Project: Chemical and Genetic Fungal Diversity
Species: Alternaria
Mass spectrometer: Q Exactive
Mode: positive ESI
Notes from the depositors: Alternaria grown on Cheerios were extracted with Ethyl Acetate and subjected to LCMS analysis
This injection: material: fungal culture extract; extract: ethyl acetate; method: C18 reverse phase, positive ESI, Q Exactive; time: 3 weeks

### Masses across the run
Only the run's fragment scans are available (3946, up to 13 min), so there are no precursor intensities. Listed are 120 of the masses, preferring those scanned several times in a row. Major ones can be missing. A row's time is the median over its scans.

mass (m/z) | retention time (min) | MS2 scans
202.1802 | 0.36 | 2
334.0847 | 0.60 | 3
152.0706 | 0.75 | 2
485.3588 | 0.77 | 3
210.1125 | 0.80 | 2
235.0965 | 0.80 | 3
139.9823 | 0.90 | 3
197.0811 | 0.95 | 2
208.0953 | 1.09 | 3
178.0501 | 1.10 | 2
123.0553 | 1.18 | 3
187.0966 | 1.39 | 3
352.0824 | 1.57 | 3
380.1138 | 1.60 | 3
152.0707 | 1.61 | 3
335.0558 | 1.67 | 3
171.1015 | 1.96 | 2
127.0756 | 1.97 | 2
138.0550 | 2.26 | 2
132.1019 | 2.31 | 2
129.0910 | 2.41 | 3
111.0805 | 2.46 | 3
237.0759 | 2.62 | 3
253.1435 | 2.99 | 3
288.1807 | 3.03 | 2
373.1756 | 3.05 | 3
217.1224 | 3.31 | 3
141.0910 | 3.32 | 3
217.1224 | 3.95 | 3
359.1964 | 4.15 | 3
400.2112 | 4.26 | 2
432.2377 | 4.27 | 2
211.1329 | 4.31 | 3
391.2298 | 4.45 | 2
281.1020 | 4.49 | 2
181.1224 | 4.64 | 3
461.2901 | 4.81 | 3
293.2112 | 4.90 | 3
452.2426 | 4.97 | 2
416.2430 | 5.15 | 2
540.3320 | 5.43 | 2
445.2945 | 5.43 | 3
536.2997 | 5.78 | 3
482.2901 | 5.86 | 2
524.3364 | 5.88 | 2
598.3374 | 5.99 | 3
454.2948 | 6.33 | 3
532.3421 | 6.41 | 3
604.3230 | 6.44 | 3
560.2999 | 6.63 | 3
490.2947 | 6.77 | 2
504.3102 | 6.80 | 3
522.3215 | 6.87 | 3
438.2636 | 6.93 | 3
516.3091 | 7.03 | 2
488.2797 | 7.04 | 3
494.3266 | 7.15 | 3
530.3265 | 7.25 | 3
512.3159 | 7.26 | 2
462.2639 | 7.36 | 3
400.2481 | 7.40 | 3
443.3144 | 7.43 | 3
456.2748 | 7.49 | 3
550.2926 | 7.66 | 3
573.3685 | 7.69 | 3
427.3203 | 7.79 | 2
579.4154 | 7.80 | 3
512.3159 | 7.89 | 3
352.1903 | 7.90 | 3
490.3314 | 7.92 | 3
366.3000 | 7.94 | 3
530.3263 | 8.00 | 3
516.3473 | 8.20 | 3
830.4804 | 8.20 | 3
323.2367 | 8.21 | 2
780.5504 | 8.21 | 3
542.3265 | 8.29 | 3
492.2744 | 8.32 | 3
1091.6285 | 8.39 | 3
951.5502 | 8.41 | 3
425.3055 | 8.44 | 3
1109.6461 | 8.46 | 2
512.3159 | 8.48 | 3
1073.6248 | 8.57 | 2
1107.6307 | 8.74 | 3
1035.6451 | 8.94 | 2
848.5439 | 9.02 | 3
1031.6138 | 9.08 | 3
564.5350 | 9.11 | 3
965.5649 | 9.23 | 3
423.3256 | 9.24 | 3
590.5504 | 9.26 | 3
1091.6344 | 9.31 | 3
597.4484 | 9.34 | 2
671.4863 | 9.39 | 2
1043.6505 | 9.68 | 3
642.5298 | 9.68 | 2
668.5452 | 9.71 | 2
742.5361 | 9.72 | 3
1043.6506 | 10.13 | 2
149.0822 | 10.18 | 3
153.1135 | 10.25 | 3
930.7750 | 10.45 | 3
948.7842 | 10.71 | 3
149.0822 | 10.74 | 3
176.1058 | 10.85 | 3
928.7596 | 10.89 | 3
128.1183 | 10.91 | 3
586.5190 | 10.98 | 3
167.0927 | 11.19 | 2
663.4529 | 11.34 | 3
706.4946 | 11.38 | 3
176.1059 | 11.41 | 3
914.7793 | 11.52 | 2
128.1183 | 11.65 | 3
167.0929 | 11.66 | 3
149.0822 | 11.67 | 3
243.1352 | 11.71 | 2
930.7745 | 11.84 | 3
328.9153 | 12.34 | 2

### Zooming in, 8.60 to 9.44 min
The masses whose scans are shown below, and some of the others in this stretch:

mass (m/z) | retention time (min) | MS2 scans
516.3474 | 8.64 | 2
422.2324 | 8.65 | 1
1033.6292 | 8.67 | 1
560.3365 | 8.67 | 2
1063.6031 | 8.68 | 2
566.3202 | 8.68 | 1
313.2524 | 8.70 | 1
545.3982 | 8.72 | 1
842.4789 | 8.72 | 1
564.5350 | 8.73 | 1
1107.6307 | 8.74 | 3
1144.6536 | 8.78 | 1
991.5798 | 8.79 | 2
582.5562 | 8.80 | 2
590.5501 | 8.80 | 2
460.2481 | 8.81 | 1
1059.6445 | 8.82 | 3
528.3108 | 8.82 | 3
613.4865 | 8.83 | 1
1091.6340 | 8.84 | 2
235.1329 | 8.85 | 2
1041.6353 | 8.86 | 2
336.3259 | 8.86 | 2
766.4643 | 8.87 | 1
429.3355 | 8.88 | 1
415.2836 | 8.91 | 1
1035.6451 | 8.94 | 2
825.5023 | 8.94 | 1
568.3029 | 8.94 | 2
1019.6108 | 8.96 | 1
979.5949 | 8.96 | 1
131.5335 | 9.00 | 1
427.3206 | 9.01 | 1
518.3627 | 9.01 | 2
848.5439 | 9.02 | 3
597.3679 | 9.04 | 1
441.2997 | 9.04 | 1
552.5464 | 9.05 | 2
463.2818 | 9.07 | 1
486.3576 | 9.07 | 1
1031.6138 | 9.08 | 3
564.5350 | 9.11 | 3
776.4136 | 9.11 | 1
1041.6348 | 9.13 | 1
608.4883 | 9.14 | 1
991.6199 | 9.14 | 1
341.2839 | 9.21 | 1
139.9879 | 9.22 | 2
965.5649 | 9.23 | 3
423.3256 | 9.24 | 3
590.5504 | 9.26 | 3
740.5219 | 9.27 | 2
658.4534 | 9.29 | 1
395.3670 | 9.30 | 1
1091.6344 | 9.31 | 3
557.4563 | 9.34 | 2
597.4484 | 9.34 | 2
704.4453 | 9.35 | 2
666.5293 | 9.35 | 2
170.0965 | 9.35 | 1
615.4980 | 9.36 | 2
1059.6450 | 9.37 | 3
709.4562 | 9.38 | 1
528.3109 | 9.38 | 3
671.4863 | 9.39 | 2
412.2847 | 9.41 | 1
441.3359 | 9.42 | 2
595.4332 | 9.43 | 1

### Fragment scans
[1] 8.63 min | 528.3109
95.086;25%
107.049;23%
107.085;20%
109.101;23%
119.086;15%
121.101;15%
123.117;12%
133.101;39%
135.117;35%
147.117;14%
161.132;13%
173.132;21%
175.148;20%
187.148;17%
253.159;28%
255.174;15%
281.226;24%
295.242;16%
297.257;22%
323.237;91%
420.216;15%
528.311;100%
Likely formula C34H41NO4 ([M+H]+, ion C34H42NO4+).
Peak formulas, by exact mass:
95.086 C7H11+
107.049 C7H7O+
107.085 C8H11+
109.101 C8H13+
119.086 C9H11+
123.117 C9H15+
161.132 C12H17+
173.132 C13H17+
175.148 C13H19+
187.148 C14H19+
253.159 C18H21O+
255.174 C18H23O+
281.226 C21H29+
295.242 C22H31+
297.257 C22H33+
323.237 C23H31O+
420.216 C26H30NO4+ (loss of C8H12)
528.311 C34H42NO4+ (precursor)
Structure candidates for C34H41NO4 [M+H]+, most likely first:
CC1=CC2(C)C(=C(C)C3C4CC(C)CC(C)C4C4Oc5ccc(cc5)CC5(O)C=C(C(=O)C2C43)C(O)=N5)C1C 16%
Phomapyrrolidone B, CC1=CC2(C)C(=C(C)C3C4CC(C)CC(C)C4C4Oc5ccc(cc5)CC5C(O)=NC(=O)C5C(=O)C2C43)C1C 8%
C=CC(C)=CC1(C)C=C(C)C2C3CC(C)CC(C)C3C3Oc4ccc(cc4)CC4(O)C=C(C(=O)N4)C(=O)C1C32 4%
C=CC(C)=CC1(C)C=C(C)C2C3CC(C)CC(C)C3C3Oc4ccc(cc4)CC4C(=O)NC(=O)C4C(=O)C1C32 3%
other 69%

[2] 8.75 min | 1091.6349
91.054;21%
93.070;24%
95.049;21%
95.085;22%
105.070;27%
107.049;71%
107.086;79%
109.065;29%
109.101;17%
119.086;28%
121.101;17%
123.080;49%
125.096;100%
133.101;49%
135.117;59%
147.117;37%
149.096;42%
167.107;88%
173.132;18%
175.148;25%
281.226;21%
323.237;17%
Small ions: 173.132 C13H17+, 149.096 C10H13O+, 125.096 C8H13O+, 123.080 C8H11O+, 119.086 C9H11+, 109.101 C8H13+, 109.065 C7H9O+, 107.086 C8H11+, 107.049 C7H7O+, 105.070 C8H9+, 95.085 C7H11+, 95.049 C6H7O+, 93.070 C7H9+, 91.054 C7H7+.

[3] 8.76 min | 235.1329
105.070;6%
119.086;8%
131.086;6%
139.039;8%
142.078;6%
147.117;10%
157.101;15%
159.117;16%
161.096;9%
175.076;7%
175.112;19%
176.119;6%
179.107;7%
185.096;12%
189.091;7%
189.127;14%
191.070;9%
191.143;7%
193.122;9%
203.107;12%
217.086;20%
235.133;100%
Likely formula C14H18O3 ([M+H]+, ion C14H19O3+). Likely class: Pyrans.
Peak formulas, by exact mass:
105.070 C8H9+ (loss of C6H10O3)
119.086 C9H11+ (loss of C5H8O3)
131.086 C10H11+ (loss of C4H8O3)
139.039 C7H7O3+ (loss of C7H12)
142.078 C11H10+•
157.101 C12H13+ (loss of C2H6O3)
159.117 C12H15+ (loss of C2H4O3)
161.096 C11H13O+ (loss of C3H6O2)
175.076 C11H11O2+ (loss of C3H8O)
175.112 C12H15O+ (loss of C2H4O2)
176.119 C12H16O+•
179.107 C11H15O2+ (loss of C3H4O)
185.096 C13H13O+
189.091 C12H13O2+ (loss of C2H6O)
189.127 C13H17O+ (loss of CH2O2)
191.070 C11H11O3+ (loss of C3H8)
191.143 C13H19O+ (loss of CO2)
193.122 C12H17O2+ (loss of C2H2O)
203.107 C13H15O2+ (loss of CH4O)
235.133 C14H19O3+ (precursor)
Structure candidates for C14H18O3 [M+H]+, most likely first:
Phomenin B, CC=C(C)C=C(C)c1cc(OC)c(C)c(=O)o1 28%
CC=C(C)C=C(C)c1oc(=O)cc(OC)c1C 14%
CCC=C(C)C=Cc1cc(OC)c(C)c(=O)o1 4%
other 54%

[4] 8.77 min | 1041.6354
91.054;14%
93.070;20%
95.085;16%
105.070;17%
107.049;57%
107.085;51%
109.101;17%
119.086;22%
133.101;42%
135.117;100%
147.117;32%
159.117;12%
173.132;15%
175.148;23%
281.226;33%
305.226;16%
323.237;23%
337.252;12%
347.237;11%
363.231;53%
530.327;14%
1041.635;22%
Small ions: 173.132 C13H17+, 159.117 C12H15+, 119.086 C9H11+, 109.101 C8H13+, 107.085 C8H11+, 107.049 C7H7O+, 105.070 C8H9+, 95.085 C7H11+, 93.070 C7H9+, 91.054 C7H7+.

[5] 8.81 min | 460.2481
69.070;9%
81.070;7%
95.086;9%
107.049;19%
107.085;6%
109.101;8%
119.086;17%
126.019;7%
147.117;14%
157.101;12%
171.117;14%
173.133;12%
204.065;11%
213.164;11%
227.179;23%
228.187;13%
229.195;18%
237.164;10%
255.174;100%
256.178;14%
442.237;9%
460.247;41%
Likely formula C29H33NO4 ([M+H]+, ion C29H34NO4+).
Peak formulas, by exact mass:
69.070 C5H9+
81.070 C6H9+
95.086 C7H11+
107.049 C7H7O+
107.085 C8H11+
109.101 C8H13+
119.086 C9H11+
126.019 C5H4NO3+
157.101 C12H13+
171.117 C13H15+
173.133 C13H17+
204.065 C11H10NO3+
213.164 C16H21+
227.179 C17H23+
228.187 C17H24+•
229.195 C17H25+
237.164 C18H21+
255.174 C18H23O+
442.237 C29H32NO3+ (loss of H2O)
460.247 C29H34NO4+ (precursor)
Structure candidates for C29H33NO4 [M+H]+, most likely first:
Hirsutellone D, CC=CC1C=CC2C3CC(C)CCC3C3Oc4ccc(cc4)CC4C(=O)NC(=O)C4C(=O)C1C23 4%
Xenoacremone G, C=CC1C=CC2C3CC(C)CC(C)C3C3Oc4ccc(cc4)CC4(O)C=C(C(=O)N4)C(=O)C1C23 4%
C=CC1C=C(C)C2C3CC(C)CCC3C3Oc4ccc(cc4)CC4(O)C=C(C(=O)N4)C(=O)C1C32 3%
other 89%

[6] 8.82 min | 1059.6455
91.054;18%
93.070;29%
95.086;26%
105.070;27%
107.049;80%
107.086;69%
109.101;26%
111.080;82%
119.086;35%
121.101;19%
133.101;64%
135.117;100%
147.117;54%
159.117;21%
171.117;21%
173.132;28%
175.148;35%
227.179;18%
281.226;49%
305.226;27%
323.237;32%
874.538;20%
Small ions: 173.132 C13H17+, 171.117 C13H15+, 159.117 C12H15+, 119.086 C9H11+, 111.080 C7H11O+, 109.101 C8H13+, 107.086 C8H11+, 107.049 C7H7O+, 105.070 C8H9+, 95.086 C7H11+, 93.070 C7H9+, 91.054 C7H7+.

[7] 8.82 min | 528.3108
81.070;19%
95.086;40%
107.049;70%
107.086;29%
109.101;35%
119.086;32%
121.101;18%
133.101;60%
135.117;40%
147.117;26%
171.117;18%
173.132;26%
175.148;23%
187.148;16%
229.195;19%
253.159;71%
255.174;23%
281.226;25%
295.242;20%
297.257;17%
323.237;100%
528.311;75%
Likely formula C34H41NO4 ([M+H]+, ion C34H42NO4+).
Peak formulas, by exact mass:
81.070 C6H9+
95.086 C7H11+
107.049 C7H7O+
107.086 C8H11+
109.101 C8H13+
119.086 C9H11+
171.117 C13H15+
173.132 C13H17+
175.148 C13H19+
187.148 C14H19+
229.195 C17H25+
253.159 C18H21O+
255.174 C18H23O+
281.226 C21H29+
295.242 C22H31+
297.257 C22H33+
323.237 C23H31O+
528.311 C34H42NO4+ (precursor)
Structure candidates for C34H41NO4 [M+H]+, most likely first:
CC1=CC2(C)C(=C(C)C3C4CC(C)CC(C)C4C4Oc5ccc(cc5)CC5(O)C=C(C(=O)C2C43)C(O)=N5)C1C 16%
Phomapyrrolidone B, CC1=CC2(C)C(=C(C)C3C4CC(C)CC(C)C4C4Oc5ccc(cc5)CC5C(O)=NC(=O)C5C(=O)C2C43)C1C 8%
C=CC(C)=CC1(C)C=C(C)C2C3CC(C)CC(C)C3C3Oc4ccc(cc4)CC4(O)C=C(C(=O)N4)C(=O)C1C32 4%
C=CC(C)=CC1(C)C=C(C)C2C3CC(C)CC(C)C3C3Oc4ccc(cc4)CC4C(=O)NC(=O)C4C(=O)C1C32 3%
other 69%

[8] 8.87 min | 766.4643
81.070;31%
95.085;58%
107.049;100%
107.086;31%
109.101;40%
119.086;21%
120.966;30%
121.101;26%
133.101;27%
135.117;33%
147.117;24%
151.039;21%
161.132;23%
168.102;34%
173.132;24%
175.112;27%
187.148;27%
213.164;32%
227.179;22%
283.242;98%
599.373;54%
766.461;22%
Small ions: 173.132 C13H17+, 161.132 C12H17+, 119.086 C9H11+, 109.101 C8H13+, 107.086 C8H11+, 107.049 C7H7O+, 95.085 C7H11+, 81.070 C6H9+.

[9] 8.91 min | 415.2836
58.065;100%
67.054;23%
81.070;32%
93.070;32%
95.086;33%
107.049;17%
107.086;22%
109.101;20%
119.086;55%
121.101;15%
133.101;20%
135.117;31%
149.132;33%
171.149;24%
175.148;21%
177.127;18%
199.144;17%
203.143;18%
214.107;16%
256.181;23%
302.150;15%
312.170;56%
Small ions: 171.149 C9H19N2O+, 149.132 C11H17+, 119.086 C9H11+, 109.101 C8H13+, 107.086 C8H11+, 107.049 C7H7O+, 95.086 C7H11+, 93.070 C7H9+, 81.070 C6H9+, 67.054 C5H7+, 58.065 C3H8N+.

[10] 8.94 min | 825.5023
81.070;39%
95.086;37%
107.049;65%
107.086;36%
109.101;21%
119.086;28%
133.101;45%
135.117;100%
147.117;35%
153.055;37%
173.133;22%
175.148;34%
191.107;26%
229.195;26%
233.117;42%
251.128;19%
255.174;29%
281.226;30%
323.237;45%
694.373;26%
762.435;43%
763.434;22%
Small ions: 173.133 C13H17+, 153.055 C8H9O3+, 119.086 C9H11+, 109.101 C8H13+, 107.086 C8H11+, 107.049 C7H7O+, 95.086 C7H11+, 81.070 C6H9+.

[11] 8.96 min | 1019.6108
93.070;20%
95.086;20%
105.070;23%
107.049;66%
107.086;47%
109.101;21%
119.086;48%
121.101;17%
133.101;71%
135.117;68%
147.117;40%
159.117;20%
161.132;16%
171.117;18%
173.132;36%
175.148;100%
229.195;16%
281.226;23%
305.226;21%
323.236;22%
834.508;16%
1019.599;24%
Small ions: 173.132 C13H17+, 171.117 C13H15+, 161.132 C12H17+, 159.117 C12H15+, 119.086 C9H11+, 109.101 C8H13+, 107.086 C8H11+, 107.049 C7H7O+, 105.070 C8H9+, 95.086 C7H11+, 93.070 C7H9+.

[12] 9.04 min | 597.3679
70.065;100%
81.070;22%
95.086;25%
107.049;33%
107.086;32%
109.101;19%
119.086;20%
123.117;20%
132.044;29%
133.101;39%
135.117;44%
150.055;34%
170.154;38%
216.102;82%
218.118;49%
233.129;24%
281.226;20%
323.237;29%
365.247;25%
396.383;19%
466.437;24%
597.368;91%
Formula candidates: C38H49N2O4+, score 0.25. Small ions: 170.154 C10H20NO+, 123.117 C9H15+, 119.086 C9H11+, 109.101 C8H13+, 107.086 C8H11+, 107.049 C7H7O+, 95.086 C7H11+, 81.070 C6H9+, 70.065 C4H8N+.

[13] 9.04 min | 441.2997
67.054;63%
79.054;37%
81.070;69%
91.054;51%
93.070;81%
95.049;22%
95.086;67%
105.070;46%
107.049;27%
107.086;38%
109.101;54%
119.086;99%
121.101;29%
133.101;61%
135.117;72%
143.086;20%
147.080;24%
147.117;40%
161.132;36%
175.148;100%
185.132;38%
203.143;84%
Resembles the [M+H]+ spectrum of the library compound (CC1(C(=O)O)CCC2(C)CCC3(C)C(=C2C1)CC(=O)C1C2(C)CCC(=O)C(C)(C)C2CCC13C, m/z 469.3312); the precursor differs by -C2H4. So [M+H]+ of C28H40O4. Treat the relationship as a lead only.
Peak formulas, by exact mass:
67.054 C5H7+
79.054 C6H7+
81.070 C6H9+
91.054 C7H7+
93.070 C7H9+
95.049 C6H7O+
95.086 C7H11+
105.070 C8H9+
107.049 C7H7O+
107.086 C8H11+
109.101 C8H13+
119.086 C9H11+
143.086 C11H11+
147.080 C10H11O+
161.132 C12H17+
175.148 C13H19+

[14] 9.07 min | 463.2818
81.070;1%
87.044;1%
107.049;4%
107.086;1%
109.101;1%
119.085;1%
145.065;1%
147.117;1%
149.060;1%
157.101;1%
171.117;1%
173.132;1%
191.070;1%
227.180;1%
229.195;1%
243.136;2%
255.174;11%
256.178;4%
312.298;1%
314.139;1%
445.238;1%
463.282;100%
Comes out with scan 13, and the two masses fit one molecule, C28H40O4, as [M+H]+ there and [M+Na]+ here. That would make the ion C28H40NaO4+.
Peak formulas, by exact mass:
81.070 C6H9+
87.044 C4H7O2+
107.049 C7H7O+
107.086 C8H11+
109.101 C8H13+
119.085 C9H11+
145.065 C10H9O+
149.060 C9H9O2+
157.101 C12H13+
171.117 C13H15+
173.132 C13H17+
191.070 C11H11O3+
227.180 C17H23+
229.195 C17H25+
243.136 C14H20NaO2+
255.174 C18H23O+
463.282 C28H40NaO4+ (precursor)

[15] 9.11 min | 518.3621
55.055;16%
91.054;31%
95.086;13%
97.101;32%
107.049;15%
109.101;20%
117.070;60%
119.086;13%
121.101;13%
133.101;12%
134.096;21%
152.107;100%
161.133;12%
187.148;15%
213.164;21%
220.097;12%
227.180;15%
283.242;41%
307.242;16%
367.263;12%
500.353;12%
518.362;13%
Formula candidates: C34H48NO3+, score 0.87; C26H52N3O5S+, score 0.10. Under C34H48NO3+: assigned product ions: 500.353 C34H46NO2+, 367.263 C25H35O2+, 307.242 C23H31+, 283.242 C21H31+, 227.180 C17H23+, 220.097 C12H14NO3+, 213.164 C16H21+, 187.148 C14H19+, 161.133 C12H17+, 152.107 C9H14NO+, 134.096 C9H12N+, 119.086 C9H11+, 117.070 C9H9+, 109.101 C8H13+, 107.049 C7H7O+, 97.101 C7H13+, 95.086 C7H11+, 91.054 C7H7+, 55.055 C4H7+. Precursor loses H2O to 500.353.

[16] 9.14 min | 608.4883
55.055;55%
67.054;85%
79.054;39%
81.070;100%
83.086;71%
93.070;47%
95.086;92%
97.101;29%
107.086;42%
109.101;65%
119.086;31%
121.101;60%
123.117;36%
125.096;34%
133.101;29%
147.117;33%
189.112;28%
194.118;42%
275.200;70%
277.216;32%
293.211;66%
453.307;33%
Level 4: C36H66NO6+.
Peak formulas, by exact mass:
55.055 C4H7+
67.054 C5H7+
79.054 C6H7+
81.070 C6H9+
83.086 C6H11+
93.070 C7H9+
95.086 C7H11+
97.101 C7H13+
107.086 C8H11+
109.101 C8H13+
119.086 C9H11+
123.117 C9H15+
125.096 C8H13O+
189.112 C9H17O4+
194.118 C11H16NO2+
275.200 C18H27O2+
277.216 C18H29O2+
293.211 C18H29O3+

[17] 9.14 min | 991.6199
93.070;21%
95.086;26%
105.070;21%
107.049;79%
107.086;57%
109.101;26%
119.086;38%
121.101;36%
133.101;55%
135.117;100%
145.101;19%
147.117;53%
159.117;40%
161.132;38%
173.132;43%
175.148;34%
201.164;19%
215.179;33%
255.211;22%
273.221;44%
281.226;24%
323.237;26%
Small ions: 173.132 C13H17+, 161.132 C12H17+, 159.117 C12H15+, 145.101 C11H13+, 119.086 C9H11+, 109.101 C8H13+, 107.086 C8H11+, 107.049 C7H7O+, 105.070 C8H9+, 95.086 C7H11+, 93.070 C7H9+.

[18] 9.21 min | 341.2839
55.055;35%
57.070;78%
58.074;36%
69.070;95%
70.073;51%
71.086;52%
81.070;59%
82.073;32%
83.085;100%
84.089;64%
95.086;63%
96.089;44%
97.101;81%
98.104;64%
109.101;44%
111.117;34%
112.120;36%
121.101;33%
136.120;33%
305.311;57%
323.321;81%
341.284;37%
Ion formula probably C24H37O+.
Peak formulas, by exact mass:
55.055 C4H7+
57.070 C4H9+
69.070 C5H9+
71.086 C5H11+
81.070 C6H9+
83.085 C6H11+
95.086 C7H11+
97.101 C7H13+
109.101 C8H13+
111.117 C8H15+
341.284 C24H37O+ (precursor)

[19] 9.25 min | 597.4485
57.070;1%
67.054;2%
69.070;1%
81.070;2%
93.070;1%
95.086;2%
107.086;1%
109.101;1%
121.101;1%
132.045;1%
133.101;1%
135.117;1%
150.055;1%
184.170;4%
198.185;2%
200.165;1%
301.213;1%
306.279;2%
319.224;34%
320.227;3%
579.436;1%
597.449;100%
Ion formula probably C36H62NaO5+.
Peak formulas, by exact mass:
67.054 C5H7+
81.070 C6H9+
95.086 C7H11+
109.101 C8H13+
319.224 C18H32NaO3+
597.449 C36H62NaO5+ (precursor)
Structure candidates for C36H62O5 [M+Na]+, most likely first:
CCC=CCC=CCC(O)CCCCCCCCC(=O)OC(CC=CCC=CCC)CCCCCCCCC(=O)O 9%
CCCCCC1OC1CC=CCCCCCCCC(=O)OC(=O)CCCCCCCC=CCC1OC1CCCCC (in silico) 7%
CCC=CCCC(O)CC=CCCCCCCCC(=O)OC(CC=CCCCCCCCC(=O)O)CCC=CCC 3%
other 81%

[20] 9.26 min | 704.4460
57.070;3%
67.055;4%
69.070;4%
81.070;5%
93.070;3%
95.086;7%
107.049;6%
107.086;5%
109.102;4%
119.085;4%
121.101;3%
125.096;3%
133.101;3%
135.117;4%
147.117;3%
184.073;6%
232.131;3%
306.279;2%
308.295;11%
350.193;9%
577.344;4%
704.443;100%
Formula candidates: C36H63N3NaO9+, score 0.53. The first would be C36H63N3O9 as [M+Na]+. Under C36H63N3NaO9+: assigned product ions: 577.344 C29H50N2NaO8+, 308.295 C20H38NO+, 306.279 C20H36NO+, 232.131 C12H19NNaO2+, 125.096 C8H13O+, 119.085 C9H11+, 109.102 C8H13+, 107.086 C8H11+, 107.049 C7H7O+, 95.086 C7H11+, 93.070 C7H9+, 81.070 C6H9+, 69.070 C5H9+, 67.055 C5H7+, 57.070 C4H9+.

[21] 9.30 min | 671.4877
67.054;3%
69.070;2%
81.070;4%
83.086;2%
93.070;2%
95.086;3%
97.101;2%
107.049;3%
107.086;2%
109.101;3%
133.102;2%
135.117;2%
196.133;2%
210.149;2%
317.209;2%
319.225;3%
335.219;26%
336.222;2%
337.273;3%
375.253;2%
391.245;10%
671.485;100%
Ion formula probably C39H68NaO7+.
Peak formulas, by exact mass:
67.054 C5H7+
69.070 C5H9+
81.070 C6H9+
83.086 C6H11+
93.070 C7H9+
95.086 C7H11+
97.101 C7H13+
107.049 C7H7O+
107.086 C8H11+
109.101 C8H13+
317.209 C18H30NaO3+
319.225 C18H32NaO3+
335.219 C18H32NaO4+
337.273 C21H37O3+
375.253 C23H35O4+
391.245 C21H36NaO5+
671.485 C39H68NaO7+ (precursor)

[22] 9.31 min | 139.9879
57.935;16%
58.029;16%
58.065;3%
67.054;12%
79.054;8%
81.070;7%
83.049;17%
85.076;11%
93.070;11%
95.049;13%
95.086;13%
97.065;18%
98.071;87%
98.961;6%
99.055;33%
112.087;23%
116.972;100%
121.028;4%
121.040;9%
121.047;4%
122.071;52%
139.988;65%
Unknown.

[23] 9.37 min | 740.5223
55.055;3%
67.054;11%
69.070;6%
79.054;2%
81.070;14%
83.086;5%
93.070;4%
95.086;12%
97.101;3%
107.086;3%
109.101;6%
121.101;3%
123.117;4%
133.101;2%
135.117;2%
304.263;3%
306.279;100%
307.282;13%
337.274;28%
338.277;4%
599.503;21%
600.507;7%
Likely formula C41H74NO8P ([M+H]+, ion C41H75NO8P+).
Peak formulas, by exact mass:
67.054 C5H7+
69.070 C5H9+
81.070 C6H9+
83.086 C6H11+
93.070 C7H9+
95.086 C7H11+
109.101 C8H13+
306.279 C20H36NO+
337.274 C21H37O3+
599.503 C39H67O4+ (loss of C2H8NO4P)

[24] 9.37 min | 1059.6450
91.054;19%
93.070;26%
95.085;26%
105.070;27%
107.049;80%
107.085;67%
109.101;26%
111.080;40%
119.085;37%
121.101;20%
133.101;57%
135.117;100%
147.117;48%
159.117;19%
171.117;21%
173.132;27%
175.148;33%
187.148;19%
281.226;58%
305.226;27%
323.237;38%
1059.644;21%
Small ions: 173.132 C13H17+, 171.117 C13H15+, 159.117 C12H15+, 119.085 C9H11+, 111.080 C7H11O+, 109.101 C8H13+, 107.085 C8H11+, 107.049 C7H7O+, 105.070 C8H9+, 95.085 C7H11+, 93.070 C7H9+, 91.054 C7H7+.

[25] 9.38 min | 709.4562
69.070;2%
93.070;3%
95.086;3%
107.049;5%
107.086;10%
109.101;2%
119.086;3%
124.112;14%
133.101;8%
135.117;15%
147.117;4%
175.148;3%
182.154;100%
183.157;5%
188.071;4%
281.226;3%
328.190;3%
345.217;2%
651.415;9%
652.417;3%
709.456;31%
Formula candidates: C45H61N2O5+, score 0.10. Small ions: 124.112 C8H14N+, 107.086 C8H11+.

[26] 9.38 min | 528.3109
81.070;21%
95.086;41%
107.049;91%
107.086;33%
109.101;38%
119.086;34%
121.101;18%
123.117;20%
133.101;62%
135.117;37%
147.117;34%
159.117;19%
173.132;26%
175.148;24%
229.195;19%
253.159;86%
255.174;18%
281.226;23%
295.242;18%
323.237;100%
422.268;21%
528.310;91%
Likely formula C34H41NO4 ([M+H]+, ion C34H42NO4+).
Peak formulas, by exact mass:
81.070 C6H9+
95.086 C7H11+
107.049 C7H7O+
107.086 C8H11+
109.101 C8H13+
119.086 C9H11+
123.117 C9H15+
159.117 C12H15+
173.132 C13H17+
175.148 C13H19+
229.195 C17H25+
253.159 C18H21O+
255.174 C18H23O+
281.226 C21H29+
295.242 C22H31+
323.237 C23H31O+
422.268 C27H36NO3+ (loss of C7H6O)
528.310 C34H42NO4+ (precursor)
Structure candidates for C34H41NO4 [M+H]+, most likely first:
CC1=CC2(C)C(=C(C)C3C4CC(C)CC(C)C4C4Oc5ccc(cc5)CC5(O)C=C(C(=O)C2C43)C(O)=N5)C1C 16%
Phomapyrrolidone B, CC1=CC2(C)C(=C(C)C3C4CC(C)CC(C)C4C4Oc5ccc(cc5)CC5C(O)=NC(=O)C5C(=O)C2C43)C1C 8%
C=CC(C)=CC1(C)C=C(C)C2C3CC(C)CC(C)C3C3Oc4ccc(cc4)CC4(O)C=C(C(=O)N4)C(=O)C1C32 4%
C=CC(C)=CC1(C)C=C(C)C2C3CC(C)CC(C)C3C3Oc4ccc(cc4)CC4C(=O)NC(=O)C4C(=O)C1C32 3%
other 69%

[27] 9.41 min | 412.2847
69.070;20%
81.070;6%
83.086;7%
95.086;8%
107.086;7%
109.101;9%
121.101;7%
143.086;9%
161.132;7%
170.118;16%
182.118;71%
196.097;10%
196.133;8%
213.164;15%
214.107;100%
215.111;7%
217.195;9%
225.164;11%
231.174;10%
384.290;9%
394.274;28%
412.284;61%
Ion formula C26H38NO3+; adduct and structure open.
Peak formulas, by exact mass:
69.070 C5H9+
81.070 C6H9+
83.086 C6H11+
95.086 C7H11+
107.086 C8H11+
109.101 C8H13+
143.086 C11H11+
161.132 C12H17+
170.118 C9H16NO2+
182.118 C10H16NO2+
196.097 C10H14NO3+
196.133 C11H18NO2+
213.164 C16H21+ (loss of C10H17NO3)
217.195 C16H25+ (loss of C10H13NO3)
225.164 C17H21+ (loss of C9H17NO3)
231.174 C16H23O+ (loss of C10H15NO2)
384.290 C25H38NO2+ (loss of CO)
394.274 C26H36NO2+ (loss of H2O)
412.284 C26H38NO3+ (precursor)

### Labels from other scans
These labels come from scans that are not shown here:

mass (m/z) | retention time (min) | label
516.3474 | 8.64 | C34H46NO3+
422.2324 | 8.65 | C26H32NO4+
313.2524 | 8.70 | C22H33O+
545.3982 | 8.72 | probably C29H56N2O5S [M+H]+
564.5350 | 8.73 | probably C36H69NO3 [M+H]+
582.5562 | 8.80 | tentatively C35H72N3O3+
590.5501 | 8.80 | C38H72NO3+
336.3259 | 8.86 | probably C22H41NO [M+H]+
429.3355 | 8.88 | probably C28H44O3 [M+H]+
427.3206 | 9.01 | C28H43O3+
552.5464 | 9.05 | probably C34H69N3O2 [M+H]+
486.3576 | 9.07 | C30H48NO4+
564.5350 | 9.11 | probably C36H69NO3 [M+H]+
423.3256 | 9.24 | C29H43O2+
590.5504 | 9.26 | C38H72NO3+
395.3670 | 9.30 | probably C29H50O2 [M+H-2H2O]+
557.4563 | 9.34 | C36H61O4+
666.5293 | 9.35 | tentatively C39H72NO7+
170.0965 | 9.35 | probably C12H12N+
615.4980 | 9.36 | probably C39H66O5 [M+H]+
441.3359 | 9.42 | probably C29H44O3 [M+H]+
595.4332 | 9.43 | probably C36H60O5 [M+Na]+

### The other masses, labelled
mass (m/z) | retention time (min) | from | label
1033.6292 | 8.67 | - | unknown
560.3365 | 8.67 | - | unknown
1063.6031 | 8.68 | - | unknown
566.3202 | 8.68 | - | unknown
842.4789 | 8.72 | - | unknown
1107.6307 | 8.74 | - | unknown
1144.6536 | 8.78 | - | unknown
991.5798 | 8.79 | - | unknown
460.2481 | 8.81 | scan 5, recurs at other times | probably C29H33NO4 [M+H]+ (perhaps background, or a peak's tail)
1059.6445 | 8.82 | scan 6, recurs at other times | unknown (perhaps background, or a peak's tail)
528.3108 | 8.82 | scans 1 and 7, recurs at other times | probably C34H41NO4 [M+H]+ (perhaps background, or a peak's tail)
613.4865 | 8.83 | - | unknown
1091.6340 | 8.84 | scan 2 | unknown
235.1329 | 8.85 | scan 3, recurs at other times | probably C14H18O3 [M+H]+ (perhaps background, or a peak's tail)
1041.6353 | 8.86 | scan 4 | unknown
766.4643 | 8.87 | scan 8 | unknown
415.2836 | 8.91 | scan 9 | unknown
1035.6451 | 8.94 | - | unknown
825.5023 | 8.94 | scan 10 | unknown
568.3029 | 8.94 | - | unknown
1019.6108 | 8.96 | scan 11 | unknown
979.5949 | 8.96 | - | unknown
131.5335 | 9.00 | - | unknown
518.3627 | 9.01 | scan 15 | unknown
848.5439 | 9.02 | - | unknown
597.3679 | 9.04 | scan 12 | unknown
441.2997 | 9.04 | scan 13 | probably C28H40O4 [M+H]+
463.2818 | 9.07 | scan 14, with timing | probably [M+Na]+ of the molecule that gives 441.2997 (C28H40O4)
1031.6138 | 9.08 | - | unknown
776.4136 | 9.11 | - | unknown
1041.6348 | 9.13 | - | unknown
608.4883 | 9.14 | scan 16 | C36H66NO6+
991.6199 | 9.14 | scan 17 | unknown
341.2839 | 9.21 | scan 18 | tentatively C24H37O+
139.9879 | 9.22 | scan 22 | unknown
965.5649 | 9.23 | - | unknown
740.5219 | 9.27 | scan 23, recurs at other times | probably C41H74NO8P [M+H]+ (perhaps background, or a peak's tail)
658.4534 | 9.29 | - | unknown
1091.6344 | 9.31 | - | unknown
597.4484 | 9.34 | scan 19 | tentatively C36H62NaO5+
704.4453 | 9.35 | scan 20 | unknown
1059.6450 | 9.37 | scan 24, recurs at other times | unknown (perhaps background, or a peak's tail)
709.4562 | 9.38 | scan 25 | unknown
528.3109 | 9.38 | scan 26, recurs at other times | probably C34H41NO4 [M+H]+ (perhaps background, or a peak's tail)
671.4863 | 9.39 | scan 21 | tentatively C39H68NaO7+
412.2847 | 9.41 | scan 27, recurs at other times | C26H38NO3+ (perhaps background, or a peak's tail)

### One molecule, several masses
- At 9.04 min, 2 masses probably come from one molecule, C28H40O4: 441.2997 [M+H]+ and 463.2818 [M+Na]+.